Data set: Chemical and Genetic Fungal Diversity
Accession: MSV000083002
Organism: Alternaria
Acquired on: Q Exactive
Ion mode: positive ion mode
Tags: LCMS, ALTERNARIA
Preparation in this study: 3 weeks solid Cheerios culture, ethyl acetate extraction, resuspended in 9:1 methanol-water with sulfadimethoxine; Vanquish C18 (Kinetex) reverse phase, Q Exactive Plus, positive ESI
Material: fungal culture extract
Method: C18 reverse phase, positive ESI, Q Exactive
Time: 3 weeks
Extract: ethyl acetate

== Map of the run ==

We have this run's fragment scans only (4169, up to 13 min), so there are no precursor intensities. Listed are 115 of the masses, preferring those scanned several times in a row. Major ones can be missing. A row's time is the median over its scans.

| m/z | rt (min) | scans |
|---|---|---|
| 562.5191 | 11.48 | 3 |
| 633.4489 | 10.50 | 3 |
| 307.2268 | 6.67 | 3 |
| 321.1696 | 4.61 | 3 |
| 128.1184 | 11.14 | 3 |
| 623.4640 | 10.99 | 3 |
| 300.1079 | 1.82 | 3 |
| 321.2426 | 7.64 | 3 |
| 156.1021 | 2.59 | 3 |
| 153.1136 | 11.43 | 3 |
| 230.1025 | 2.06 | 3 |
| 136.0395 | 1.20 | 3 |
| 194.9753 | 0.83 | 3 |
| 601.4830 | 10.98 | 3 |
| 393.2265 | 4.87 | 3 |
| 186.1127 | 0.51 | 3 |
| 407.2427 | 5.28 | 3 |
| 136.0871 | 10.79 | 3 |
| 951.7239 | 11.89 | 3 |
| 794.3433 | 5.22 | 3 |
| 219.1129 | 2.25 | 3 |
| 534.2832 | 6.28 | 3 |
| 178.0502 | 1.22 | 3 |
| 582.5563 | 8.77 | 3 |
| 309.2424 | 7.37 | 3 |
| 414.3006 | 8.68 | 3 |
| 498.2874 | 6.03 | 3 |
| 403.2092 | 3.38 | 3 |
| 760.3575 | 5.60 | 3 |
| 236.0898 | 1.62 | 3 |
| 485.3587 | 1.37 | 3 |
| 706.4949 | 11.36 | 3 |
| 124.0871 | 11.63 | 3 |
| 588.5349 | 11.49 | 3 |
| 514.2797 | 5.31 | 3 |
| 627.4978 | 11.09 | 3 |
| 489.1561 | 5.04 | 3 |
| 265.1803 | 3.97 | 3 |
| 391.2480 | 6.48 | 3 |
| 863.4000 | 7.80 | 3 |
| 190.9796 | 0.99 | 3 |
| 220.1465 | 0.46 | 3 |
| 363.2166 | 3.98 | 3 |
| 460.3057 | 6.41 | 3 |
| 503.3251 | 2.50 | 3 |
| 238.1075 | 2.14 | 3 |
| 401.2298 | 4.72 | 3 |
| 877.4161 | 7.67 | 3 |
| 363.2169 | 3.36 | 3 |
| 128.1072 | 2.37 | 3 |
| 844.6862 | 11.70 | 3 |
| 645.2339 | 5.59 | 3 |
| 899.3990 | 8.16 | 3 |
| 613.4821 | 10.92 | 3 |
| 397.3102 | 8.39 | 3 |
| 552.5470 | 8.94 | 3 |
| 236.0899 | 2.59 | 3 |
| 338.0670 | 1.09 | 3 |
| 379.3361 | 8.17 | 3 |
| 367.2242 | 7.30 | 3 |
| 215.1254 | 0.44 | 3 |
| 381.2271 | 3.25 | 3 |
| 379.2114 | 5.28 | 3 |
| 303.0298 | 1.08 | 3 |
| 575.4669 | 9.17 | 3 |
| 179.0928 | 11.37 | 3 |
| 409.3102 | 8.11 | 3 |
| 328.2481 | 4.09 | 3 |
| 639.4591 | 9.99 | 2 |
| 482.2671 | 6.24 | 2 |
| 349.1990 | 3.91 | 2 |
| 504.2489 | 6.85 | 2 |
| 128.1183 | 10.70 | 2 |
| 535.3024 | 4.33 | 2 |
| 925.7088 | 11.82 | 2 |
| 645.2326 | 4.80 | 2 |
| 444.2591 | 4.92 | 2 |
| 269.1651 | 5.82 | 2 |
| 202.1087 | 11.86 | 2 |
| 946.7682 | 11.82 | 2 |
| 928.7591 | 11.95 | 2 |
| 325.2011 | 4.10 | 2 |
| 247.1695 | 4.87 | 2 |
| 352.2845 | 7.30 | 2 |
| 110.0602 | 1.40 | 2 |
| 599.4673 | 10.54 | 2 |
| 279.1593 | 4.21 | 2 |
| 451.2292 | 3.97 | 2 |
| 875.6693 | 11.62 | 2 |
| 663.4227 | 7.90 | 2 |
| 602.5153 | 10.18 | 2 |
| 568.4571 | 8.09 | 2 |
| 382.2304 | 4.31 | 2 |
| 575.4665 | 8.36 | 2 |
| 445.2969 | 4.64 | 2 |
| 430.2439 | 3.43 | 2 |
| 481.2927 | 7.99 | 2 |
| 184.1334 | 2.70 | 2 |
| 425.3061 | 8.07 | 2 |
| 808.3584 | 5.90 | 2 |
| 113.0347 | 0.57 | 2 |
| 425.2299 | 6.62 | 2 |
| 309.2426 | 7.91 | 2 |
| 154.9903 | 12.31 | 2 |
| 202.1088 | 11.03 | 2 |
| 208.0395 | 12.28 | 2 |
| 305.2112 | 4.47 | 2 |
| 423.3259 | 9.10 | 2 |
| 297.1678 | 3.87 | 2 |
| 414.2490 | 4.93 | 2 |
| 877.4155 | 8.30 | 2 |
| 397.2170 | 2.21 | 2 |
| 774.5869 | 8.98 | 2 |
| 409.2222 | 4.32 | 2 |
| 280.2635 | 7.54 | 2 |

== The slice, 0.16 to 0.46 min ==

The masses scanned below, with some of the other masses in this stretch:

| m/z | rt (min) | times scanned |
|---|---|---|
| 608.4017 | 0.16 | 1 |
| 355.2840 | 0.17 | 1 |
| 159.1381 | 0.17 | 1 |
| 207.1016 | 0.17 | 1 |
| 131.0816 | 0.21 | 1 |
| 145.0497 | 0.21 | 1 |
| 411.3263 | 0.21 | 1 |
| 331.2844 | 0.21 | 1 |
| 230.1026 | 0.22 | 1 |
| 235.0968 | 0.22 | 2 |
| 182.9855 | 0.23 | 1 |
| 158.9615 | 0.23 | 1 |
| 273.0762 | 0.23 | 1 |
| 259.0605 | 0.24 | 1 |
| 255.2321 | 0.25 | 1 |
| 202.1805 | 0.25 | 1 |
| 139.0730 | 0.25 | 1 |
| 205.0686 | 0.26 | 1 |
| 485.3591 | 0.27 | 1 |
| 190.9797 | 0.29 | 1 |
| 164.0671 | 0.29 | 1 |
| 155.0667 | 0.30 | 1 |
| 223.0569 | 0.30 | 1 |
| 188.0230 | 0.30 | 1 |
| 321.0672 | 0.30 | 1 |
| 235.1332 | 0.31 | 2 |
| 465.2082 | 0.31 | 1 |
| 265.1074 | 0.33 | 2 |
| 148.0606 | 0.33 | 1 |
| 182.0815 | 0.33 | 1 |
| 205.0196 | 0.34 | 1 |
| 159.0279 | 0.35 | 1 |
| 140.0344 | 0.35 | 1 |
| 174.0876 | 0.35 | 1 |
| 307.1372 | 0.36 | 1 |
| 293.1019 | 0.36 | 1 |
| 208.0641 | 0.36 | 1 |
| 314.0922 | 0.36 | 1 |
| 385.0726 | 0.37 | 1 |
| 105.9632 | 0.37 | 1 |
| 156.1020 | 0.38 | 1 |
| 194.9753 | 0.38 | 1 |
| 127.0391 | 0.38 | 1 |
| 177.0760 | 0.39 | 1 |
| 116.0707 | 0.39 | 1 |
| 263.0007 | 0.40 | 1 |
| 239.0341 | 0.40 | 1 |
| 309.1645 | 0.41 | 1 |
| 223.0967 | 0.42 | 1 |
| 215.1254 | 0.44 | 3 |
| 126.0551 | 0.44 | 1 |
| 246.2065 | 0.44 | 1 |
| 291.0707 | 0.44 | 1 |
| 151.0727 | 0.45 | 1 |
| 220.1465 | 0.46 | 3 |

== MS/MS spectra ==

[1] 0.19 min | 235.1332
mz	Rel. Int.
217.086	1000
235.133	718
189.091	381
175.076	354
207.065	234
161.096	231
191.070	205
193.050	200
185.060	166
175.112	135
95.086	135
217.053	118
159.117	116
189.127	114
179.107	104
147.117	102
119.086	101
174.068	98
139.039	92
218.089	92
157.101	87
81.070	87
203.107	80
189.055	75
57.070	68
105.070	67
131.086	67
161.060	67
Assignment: Ion formula C14H19O3+; adduct and structure open. Likely class: Pyrans.
Candidates for C14H18O3 [M+H]+, with the chance of each:
Phomenin B, CC=C(C)C=C(C)c1cc(OC)c(C)c(=O)o1 (10%)
CC=C(C)C=C(C)c1oc(=O)cc(OC)c1C (7%)
not listed (83%)
Annotated peaks:
235.133 C14H19O3+ precursor
203.107 C13H15O2+ (CH4O lost)
191.070 C11H11O3+ (C3H8 lost)
189.127 C13H17O+ (CH2O2 lost)
189.091 C12H13O2+ (C2H6O lost)
179.107 C11H15O2+ (C3H4O lost)
175.112 C12H15O+ (C2H4O2 lost)
175.076 C11H11O2+ (C3H8O lost)
161.096 C11H13O+ (C3H6O2 lost)
161.060 C10H9O2+ (C4H10O lost)
159.117 C12H15+ (C2H4O3 lost)
157.101 C12H13+ (C2H6O3 lost)
147.117 C11H15+ (C3H4O3 lost)
139.039 C7H7O3+ (C7H12 lost)
131.086 C10H11+
119.086 C9H11+
105.070 C8H9+
95.086 C7H11+
81.070 C6H9+
57.070 C4H9+

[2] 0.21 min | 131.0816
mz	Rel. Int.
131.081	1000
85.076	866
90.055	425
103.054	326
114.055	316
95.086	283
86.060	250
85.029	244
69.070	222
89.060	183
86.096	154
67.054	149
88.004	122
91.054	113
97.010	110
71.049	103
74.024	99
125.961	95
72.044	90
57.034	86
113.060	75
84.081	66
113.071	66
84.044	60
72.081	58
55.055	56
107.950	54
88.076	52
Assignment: Ion formula C5H11N2O2+; adduct and structure open.
Annotated peaks:
131.081 C5H11N2O2+ precursor
114.055 C5H8NO2+ (NH3 lost)
113.071 C5H9N2O+ (H2O lost)
90.055 C3H8NO2+ (C2H3N lost)
89.060 C4H9O2+ (CH2N2 lost)
88.076 C4H10NO+ (HNCO lost)
86.060 C4H8NO+ (CH3NO lost)
85.076 C4H9N2+ (CH2O2 lost)
85.029 C4H5O2+ (CH6N2 lost)
84.044 C4H6NO+ (CH5NO lost)
74.024 C2H4NO2+ (C3H7N lost)
72.081 C4H10N+ (CHNO2 lost)
72.044 C3H6NO+ (C2H5NO lost)
71.049 C4H7O+ (CH4N2O lost)
57.034 C3H5O+ (C2H6N2O lost)
55.055 C4H7+ (CH4N2O2 lost)

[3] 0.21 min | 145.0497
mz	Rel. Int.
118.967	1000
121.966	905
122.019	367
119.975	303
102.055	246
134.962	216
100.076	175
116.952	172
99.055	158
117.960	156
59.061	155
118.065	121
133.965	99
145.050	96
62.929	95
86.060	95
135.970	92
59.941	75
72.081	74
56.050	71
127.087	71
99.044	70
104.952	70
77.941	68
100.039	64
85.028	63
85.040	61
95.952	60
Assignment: Ion formula C6H9O4+; adduct and structure open. This scan alone may not settle the call. Much of the strong signal is not assigned to this ion.

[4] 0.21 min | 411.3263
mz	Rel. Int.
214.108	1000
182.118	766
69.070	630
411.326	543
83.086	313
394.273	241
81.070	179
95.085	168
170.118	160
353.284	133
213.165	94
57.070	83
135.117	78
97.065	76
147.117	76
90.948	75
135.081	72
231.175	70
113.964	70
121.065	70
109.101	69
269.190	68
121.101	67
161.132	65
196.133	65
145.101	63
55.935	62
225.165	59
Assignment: Ion formula C28H43O2+; adduct and structure open. This scan alone may not settle the call. Much of the strong signal is not assigned to this ion.

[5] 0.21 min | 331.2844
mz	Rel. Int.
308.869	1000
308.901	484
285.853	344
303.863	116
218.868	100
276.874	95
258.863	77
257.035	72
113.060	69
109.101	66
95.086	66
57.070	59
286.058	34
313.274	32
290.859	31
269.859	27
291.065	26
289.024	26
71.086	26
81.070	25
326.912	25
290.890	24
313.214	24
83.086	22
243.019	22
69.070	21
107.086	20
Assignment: Ion formula C19H39O4+; adduct and structure open. This scan alone may not settle the call. Much of the strong signal is not assigned to this ion.

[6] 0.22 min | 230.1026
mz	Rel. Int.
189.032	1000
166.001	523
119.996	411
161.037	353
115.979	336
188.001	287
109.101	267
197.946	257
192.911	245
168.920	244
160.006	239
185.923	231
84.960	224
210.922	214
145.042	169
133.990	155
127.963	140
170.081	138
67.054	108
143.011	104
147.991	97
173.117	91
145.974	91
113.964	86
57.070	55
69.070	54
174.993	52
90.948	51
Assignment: Ion formula C10H16NO5+; adduct and structure open. This scan alone may not settle the call. Much of the strong signal is not assigned to this ion.

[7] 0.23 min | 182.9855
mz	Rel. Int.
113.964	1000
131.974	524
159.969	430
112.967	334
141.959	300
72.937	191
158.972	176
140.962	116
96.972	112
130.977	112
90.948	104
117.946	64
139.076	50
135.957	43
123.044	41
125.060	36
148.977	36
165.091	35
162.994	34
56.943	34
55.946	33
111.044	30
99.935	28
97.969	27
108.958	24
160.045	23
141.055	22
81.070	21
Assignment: Reads as inorganic or metal-containing ion.

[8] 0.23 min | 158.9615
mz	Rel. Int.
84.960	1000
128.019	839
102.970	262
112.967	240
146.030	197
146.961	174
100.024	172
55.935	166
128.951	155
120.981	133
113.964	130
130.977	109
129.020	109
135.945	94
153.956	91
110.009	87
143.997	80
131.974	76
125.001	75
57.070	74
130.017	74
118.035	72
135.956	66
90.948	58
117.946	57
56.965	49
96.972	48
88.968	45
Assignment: Reads as salt cluster ion.

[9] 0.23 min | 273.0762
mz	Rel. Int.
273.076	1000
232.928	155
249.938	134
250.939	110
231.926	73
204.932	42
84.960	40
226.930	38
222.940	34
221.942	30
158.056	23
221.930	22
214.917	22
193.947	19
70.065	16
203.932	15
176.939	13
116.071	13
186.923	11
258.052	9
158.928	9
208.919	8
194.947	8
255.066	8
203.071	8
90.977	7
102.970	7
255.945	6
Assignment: Fragments with one fitting formula: 116.071 C5H10NO2+, 70.065 C4H8N+.

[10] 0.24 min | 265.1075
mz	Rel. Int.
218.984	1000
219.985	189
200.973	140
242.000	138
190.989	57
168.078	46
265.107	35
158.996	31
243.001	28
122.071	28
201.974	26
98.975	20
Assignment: Ion formula C14H17O5+; adduct and structure open. This scan alone may not settle the call. Much of the strong signal is not assigned to this ion.

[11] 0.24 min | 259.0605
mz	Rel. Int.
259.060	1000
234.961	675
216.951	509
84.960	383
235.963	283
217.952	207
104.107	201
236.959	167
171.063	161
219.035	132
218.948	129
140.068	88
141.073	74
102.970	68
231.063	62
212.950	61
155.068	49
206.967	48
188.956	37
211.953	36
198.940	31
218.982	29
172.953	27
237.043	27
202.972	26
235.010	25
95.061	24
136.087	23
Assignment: Ion formula C14H11O5+; adduct and structure open. This scan alone may not settle the call. Much of the strong signal is not assigned to this ion.

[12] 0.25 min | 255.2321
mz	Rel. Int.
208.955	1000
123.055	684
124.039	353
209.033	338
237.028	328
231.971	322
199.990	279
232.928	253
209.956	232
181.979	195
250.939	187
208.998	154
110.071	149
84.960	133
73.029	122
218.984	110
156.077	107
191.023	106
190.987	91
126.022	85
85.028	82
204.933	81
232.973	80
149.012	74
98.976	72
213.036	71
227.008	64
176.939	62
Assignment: Ion formula C16H31O2+; adduct and structure open. This scan alone may not settle the call. Much of the strong signal is not assigned to this ion.

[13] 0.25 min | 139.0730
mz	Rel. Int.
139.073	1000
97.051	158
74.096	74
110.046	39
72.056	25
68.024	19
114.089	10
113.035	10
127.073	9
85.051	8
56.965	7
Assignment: Ion formula C4H7N6+; adduct and structure open. Possibly formed in the source.

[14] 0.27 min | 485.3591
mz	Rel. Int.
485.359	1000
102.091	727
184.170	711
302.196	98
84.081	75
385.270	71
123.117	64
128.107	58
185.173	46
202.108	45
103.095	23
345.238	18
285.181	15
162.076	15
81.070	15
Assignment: Ion C26H49N2O6+, likely [M+H]+ of C26H48N2O6; structure open. Likely class: Piperidines.
Candidates for C26H48N2O6 [M+H]+, with the chance of each:
CC1(C)CC(OC(=O)CCC(=O)OC2CC(C)(C)N(CCO)C(C)(C)C2)CC(C)(C)N1CCO (49%)
CCON1C(C)(C)CC(OC(=O)CCC(=O)OC2CC(C)(C)N(OCC)C(C)(C)C2)CC1(C)C (5%)
not listed (46%)
Annotated peaks:
485.359 C26H49N2O6+ precursor
385.270 C20H37N2O5+
302.196 C15H28NO5+
202.108 C9H16NO4+
184.170 C11H22NO+
128.107 C7H14NO+
123.117 C9H15+
102.091 C5H12NO+
84.081 C5H10N+

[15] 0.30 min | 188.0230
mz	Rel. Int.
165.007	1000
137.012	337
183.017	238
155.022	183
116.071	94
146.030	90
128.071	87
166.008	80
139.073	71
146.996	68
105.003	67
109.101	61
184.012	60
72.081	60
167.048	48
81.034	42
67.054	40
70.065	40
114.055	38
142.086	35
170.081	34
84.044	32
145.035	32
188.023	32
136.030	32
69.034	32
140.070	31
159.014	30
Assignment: Not annotated.

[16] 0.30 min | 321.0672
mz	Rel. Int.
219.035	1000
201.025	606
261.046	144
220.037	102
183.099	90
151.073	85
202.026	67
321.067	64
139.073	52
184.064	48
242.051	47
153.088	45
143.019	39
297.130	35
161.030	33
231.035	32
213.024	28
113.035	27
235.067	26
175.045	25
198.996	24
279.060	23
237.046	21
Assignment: Candidate ion formulas, none certain: C16H14N2NaO2S+, score 0.10. Mass differences fit C2H4O2 to 261.046.

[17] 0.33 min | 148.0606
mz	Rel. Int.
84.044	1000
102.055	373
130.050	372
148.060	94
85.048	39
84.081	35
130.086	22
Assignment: Putatively glutamic acid (C5H9NO4, [M+H]+): NC(CCC(=O)O)C(=O)O Stereochemistry is not determined. Compound class: Organic acids and derivatives > Carboxylic acids and derivatives.
Annotated peaks:
148.060 C5H10NO4+ precursor
130.050 C5H8NO3+ (H2O lost)
102.055 C4H8NO2+ (CH2O2 lost)
84.044 C4H6NO+ (CH2O2 + H2O lost)

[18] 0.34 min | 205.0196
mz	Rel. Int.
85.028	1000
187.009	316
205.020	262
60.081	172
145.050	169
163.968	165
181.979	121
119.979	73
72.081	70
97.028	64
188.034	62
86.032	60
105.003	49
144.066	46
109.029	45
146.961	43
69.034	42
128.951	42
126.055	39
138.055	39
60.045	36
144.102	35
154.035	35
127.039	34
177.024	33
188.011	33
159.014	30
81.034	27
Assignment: Candidate ion formulas, none certain: C6H10N2O2PS+, score 0.11. Mass differences fit H2O to 187.009.

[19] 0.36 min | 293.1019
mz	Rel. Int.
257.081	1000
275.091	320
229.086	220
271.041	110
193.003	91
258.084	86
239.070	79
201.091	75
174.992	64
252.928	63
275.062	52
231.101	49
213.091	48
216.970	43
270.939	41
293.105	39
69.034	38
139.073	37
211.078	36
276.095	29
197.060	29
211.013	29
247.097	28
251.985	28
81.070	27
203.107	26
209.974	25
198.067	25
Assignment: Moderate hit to Altenuene, COc1cc(O)c2c(c1)C1=CC(O)C(O)CC1(C)OC2=O; C15H16O6 as [M+H]+. The formula is firmer than the structure. Compound class: Benzopyrans.
Annotated peaks:
293.105 C15H17O6+ precursor
275.091 C15H15O5+ (H2O lost)
257.081 C15H13O4+ (2 H2O lost)
239.070 C15H11O3+ (3 H2O lost)
231.101 C14H15O3+ (CH2O3 lost)
229.086 C14H13O3+ (CH2O2 + H2O lost)
213.091 C14H13O2+ (CH4O4 lost)
203.107 C13H15O2+ (C2H2O4 lost)
201.091 C13H13O2+ (C2H4O4 lost)
69.034 C4H5O+

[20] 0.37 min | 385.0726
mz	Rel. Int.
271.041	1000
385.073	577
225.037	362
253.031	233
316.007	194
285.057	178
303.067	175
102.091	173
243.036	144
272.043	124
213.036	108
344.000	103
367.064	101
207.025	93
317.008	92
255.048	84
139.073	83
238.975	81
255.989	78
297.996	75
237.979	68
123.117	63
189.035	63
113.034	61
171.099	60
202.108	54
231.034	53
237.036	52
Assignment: Mass differences fit C5H8O4 to 253.031. Fragments with one fitting formula: 123.117 C9H15+, 113.034 C4H5N2O2+, 102.091 C5H12NO+.

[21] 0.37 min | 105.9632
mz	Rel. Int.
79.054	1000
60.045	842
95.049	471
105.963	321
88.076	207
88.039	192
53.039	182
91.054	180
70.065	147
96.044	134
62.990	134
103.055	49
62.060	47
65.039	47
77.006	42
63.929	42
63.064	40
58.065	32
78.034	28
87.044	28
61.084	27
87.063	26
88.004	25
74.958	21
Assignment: No confident match or formula.

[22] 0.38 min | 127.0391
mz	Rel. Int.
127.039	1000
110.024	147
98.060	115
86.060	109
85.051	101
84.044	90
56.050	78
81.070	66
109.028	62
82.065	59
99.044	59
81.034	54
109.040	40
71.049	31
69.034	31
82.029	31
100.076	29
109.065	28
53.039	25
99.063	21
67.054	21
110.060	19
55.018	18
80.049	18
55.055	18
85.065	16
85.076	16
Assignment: Ion formula probably C6H7O3+.

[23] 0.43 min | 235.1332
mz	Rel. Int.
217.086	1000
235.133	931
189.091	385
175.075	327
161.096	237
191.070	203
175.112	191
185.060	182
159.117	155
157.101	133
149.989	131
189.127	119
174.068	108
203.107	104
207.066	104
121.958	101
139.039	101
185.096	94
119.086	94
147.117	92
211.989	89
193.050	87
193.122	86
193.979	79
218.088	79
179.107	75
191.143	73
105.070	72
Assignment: Ion formula C14H19O3+; adduct and structure open. Likely class: Pyrans.
Candidates for C14H18O3 [M+H]+, with the chance of each:
Phomenin B, CC=C(C)C=C(C)c1cc(OC)c(C)c(=O)o1 (10%)
CC=C(C)C=C(C)c1oc(=O)cc(OC)c1C (7%)
not listed (83%)
Annotated peaks:
235.133 C14H19O3+ precursor
203.107 C13H15O2+ (CH4O lost)
193.122 C12H17O2+ (C2H2O lost)
191.143 C13H19O+ (CO2 lost)
191.070 C11H11O3+ (C3H8 lost)
189.127 C13H17O+ (CH2O2 lost)
189.091 C12H13O2+ (C2H6O lost)
185.096 C13H13O+
179.107 C11H15O2+ (C3H4O lost)
175.112 C12H15O+ (C2H4O2 lost)
175.075 C11H11O2+ (C3H8O lost)
174.068 C11H10O2+•
161.096 C11H13O+ (C3H6O2 lost)
159.117 C12H15+ (C2H4O3 lost)
157.101 C12H13+ (C2H6O3 lost)
147.117 C11H15+ (C3H4O3 lost)
139.039 C7H7O3+ (C7H12 lost)
119.086 C9H11+
105.070 C8H9+

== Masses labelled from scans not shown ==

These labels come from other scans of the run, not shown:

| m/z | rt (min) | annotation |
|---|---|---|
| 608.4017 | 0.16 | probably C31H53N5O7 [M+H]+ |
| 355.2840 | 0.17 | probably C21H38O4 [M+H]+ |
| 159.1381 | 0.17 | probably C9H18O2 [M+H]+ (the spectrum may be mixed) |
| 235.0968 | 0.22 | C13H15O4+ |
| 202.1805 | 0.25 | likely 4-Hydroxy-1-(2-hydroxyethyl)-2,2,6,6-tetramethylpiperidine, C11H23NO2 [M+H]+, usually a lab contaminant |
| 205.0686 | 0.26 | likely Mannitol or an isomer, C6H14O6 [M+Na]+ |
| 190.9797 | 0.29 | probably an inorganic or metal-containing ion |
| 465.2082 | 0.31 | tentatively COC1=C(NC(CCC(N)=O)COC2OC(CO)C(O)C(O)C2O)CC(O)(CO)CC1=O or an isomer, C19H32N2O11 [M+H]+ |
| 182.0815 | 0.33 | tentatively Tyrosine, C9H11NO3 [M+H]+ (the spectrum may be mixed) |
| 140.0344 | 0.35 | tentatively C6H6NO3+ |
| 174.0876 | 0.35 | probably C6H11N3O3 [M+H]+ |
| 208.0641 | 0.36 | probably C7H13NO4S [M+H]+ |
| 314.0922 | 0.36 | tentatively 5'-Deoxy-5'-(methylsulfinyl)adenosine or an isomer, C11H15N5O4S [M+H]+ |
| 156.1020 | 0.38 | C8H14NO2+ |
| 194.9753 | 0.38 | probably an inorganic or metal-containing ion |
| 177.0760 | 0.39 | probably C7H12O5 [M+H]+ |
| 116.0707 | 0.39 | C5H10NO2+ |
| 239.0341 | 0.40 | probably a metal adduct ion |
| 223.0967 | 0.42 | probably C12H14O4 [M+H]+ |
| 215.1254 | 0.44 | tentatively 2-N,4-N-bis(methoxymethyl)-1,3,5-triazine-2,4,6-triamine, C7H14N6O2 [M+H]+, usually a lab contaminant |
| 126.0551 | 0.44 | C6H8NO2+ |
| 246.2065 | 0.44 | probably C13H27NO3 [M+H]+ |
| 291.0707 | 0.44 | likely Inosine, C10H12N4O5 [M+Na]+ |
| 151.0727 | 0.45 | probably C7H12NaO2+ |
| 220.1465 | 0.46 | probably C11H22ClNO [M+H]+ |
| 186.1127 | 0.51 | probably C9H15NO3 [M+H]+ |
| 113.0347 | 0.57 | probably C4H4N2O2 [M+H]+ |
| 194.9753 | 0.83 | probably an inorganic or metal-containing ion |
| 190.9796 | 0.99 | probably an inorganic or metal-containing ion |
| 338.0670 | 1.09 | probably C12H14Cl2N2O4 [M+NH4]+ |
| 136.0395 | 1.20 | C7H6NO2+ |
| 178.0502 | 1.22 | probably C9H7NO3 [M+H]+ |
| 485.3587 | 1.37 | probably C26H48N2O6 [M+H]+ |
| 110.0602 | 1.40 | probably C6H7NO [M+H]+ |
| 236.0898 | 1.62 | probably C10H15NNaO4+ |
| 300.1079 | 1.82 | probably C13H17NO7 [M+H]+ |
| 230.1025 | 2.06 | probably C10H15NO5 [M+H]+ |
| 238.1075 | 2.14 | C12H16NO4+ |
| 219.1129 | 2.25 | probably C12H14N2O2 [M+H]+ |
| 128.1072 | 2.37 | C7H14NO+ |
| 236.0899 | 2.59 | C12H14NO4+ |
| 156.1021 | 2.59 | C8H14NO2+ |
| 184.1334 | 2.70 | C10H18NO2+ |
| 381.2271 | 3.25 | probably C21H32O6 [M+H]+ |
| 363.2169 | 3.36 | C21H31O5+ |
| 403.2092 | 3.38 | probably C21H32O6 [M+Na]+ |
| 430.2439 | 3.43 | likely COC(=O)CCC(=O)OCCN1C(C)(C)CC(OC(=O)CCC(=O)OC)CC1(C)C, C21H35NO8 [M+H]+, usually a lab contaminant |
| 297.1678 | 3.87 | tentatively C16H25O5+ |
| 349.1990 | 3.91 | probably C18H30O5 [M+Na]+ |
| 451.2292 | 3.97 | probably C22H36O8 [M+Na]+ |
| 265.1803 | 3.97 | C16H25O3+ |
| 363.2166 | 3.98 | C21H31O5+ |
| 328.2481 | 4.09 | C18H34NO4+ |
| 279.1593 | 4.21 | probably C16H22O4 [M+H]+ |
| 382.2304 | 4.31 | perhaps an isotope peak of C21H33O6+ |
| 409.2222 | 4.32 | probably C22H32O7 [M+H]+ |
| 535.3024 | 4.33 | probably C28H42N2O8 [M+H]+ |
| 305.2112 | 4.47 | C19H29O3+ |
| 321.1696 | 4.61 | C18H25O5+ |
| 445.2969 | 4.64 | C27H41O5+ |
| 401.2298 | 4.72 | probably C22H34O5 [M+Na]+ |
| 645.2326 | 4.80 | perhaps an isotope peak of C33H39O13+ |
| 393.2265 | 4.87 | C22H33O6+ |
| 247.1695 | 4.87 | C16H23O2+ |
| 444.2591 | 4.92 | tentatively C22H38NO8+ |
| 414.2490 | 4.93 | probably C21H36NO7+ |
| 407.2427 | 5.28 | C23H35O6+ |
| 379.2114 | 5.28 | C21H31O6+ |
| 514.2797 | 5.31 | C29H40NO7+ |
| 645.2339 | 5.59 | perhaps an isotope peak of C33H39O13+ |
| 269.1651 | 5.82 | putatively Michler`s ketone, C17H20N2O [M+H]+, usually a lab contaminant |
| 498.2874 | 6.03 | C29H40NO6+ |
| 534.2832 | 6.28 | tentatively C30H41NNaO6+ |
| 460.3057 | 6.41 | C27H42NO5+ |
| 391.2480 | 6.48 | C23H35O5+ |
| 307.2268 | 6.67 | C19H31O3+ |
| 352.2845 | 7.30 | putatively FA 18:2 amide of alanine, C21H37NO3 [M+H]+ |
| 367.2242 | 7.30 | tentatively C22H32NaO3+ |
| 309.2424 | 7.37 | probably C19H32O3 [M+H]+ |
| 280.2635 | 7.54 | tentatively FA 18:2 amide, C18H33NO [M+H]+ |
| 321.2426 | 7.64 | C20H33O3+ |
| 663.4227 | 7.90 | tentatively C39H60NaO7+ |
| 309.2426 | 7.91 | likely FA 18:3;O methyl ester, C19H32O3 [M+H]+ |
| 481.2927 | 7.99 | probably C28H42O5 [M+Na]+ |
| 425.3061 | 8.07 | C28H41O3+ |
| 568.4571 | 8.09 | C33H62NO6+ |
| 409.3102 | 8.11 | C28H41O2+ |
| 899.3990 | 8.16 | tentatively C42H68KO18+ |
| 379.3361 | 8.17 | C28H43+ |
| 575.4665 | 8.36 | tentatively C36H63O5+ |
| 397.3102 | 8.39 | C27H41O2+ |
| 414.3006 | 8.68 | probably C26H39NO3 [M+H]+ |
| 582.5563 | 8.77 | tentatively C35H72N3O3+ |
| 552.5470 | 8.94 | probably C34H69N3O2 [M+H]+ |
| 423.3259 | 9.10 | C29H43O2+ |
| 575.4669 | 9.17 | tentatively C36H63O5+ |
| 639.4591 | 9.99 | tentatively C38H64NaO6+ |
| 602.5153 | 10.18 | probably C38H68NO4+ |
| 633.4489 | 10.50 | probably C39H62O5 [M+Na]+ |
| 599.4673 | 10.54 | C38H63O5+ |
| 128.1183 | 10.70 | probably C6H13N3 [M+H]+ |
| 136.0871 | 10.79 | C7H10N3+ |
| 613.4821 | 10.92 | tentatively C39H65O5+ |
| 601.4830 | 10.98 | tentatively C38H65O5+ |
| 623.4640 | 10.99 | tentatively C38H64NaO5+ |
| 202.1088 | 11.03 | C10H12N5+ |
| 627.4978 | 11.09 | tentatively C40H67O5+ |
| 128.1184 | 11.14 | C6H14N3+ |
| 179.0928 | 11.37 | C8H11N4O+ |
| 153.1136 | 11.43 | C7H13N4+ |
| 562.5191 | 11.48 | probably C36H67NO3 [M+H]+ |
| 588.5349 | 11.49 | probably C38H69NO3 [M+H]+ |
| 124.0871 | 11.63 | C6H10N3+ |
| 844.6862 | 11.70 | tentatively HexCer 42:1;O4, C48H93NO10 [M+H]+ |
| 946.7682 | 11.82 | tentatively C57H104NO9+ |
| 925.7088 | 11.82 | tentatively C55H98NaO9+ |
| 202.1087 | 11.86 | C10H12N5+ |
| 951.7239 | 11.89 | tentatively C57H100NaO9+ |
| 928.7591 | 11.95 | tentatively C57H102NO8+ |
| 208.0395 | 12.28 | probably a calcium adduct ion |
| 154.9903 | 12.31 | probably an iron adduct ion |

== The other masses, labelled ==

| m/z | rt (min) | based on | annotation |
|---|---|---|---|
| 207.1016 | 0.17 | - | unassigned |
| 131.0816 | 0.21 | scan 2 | C5H11N2O2+ |
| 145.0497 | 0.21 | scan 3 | probably C6H9O4+ (the spectrum may be mixed) |
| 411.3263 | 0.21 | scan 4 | probably C28H43O2+ (the spectrum may be mixed) |
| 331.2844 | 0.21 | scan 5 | probably C19H39O4+ (the spectrum may be mixed) |
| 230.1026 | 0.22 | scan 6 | probably C10H16NO5+ (the spectrum may be mixed) |
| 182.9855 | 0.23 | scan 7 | probably an inorganic or metal-containing ion |
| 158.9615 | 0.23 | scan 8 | probably a salt cluster ion |
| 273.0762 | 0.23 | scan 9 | unassigned |
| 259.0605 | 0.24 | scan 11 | probably C14H11O5+ (the spectrum may be mixed) |
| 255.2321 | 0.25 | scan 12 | probably C16H31O2+ (the spectrum may be mixed) |
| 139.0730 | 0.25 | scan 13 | C4H7N6+ |
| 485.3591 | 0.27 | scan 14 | probably C26H48N2O6 [M+H]+ |
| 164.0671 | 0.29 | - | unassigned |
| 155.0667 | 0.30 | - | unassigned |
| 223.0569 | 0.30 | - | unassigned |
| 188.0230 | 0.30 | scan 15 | unassigned |
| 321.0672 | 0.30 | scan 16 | unassigned |
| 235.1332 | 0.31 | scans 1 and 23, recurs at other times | C14H19O3+ (perhaps background, or a peak's tail) |
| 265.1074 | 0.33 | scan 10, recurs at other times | probably C14H17O5+ (the spectrum may be mixed) (perhaps background, or a peak's tail) |
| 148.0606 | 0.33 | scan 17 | putatively glutamic acid, C5H9NO4 [M+H]+ |
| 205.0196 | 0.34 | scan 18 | unassigned |
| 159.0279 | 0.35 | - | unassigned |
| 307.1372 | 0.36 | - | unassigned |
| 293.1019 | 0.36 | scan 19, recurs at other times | tentatively Altenuene or an isomer, C15H16O6 [M+H]+ (perhaps background, or a peak's tail) |
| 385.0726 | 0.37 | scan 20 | unassigned |
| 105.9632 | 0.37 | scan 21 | unassigned |
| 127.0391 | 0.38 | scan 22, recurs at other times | tentatively C6H7O3+ (perhaps background, or a peak's tail) |
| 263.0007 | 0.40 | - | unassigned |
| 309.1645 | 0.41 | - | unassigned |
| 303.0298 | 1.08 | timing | probably [M+H-H2O]+ of the molecule that gives 338.0670 (C12H14Cl2N2O4) |
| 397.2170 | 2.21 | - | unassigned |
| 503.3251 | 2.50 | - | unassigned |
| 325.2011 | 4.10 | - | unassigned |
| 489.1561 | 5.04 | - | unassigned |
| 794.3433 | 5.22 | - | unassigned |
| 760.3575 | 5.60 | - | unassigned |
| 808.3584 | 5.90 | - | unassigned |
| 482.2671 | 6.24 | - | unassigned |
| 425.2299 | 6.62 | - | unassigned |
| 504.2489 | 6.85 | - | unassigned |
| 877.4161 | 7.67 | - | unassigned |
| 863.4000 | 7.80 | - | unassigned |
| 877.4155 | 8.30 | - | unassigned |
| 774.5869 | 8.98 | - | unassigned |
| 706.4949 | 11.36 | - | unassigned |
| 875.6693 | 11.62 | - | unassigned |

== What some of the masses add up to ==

- At 1.09 min, 2 masses probably come from one molecule, C12H14Cl2N2O4: 338.0670 [M+NH4]+ and 303.0298 [M+H-H2O]+.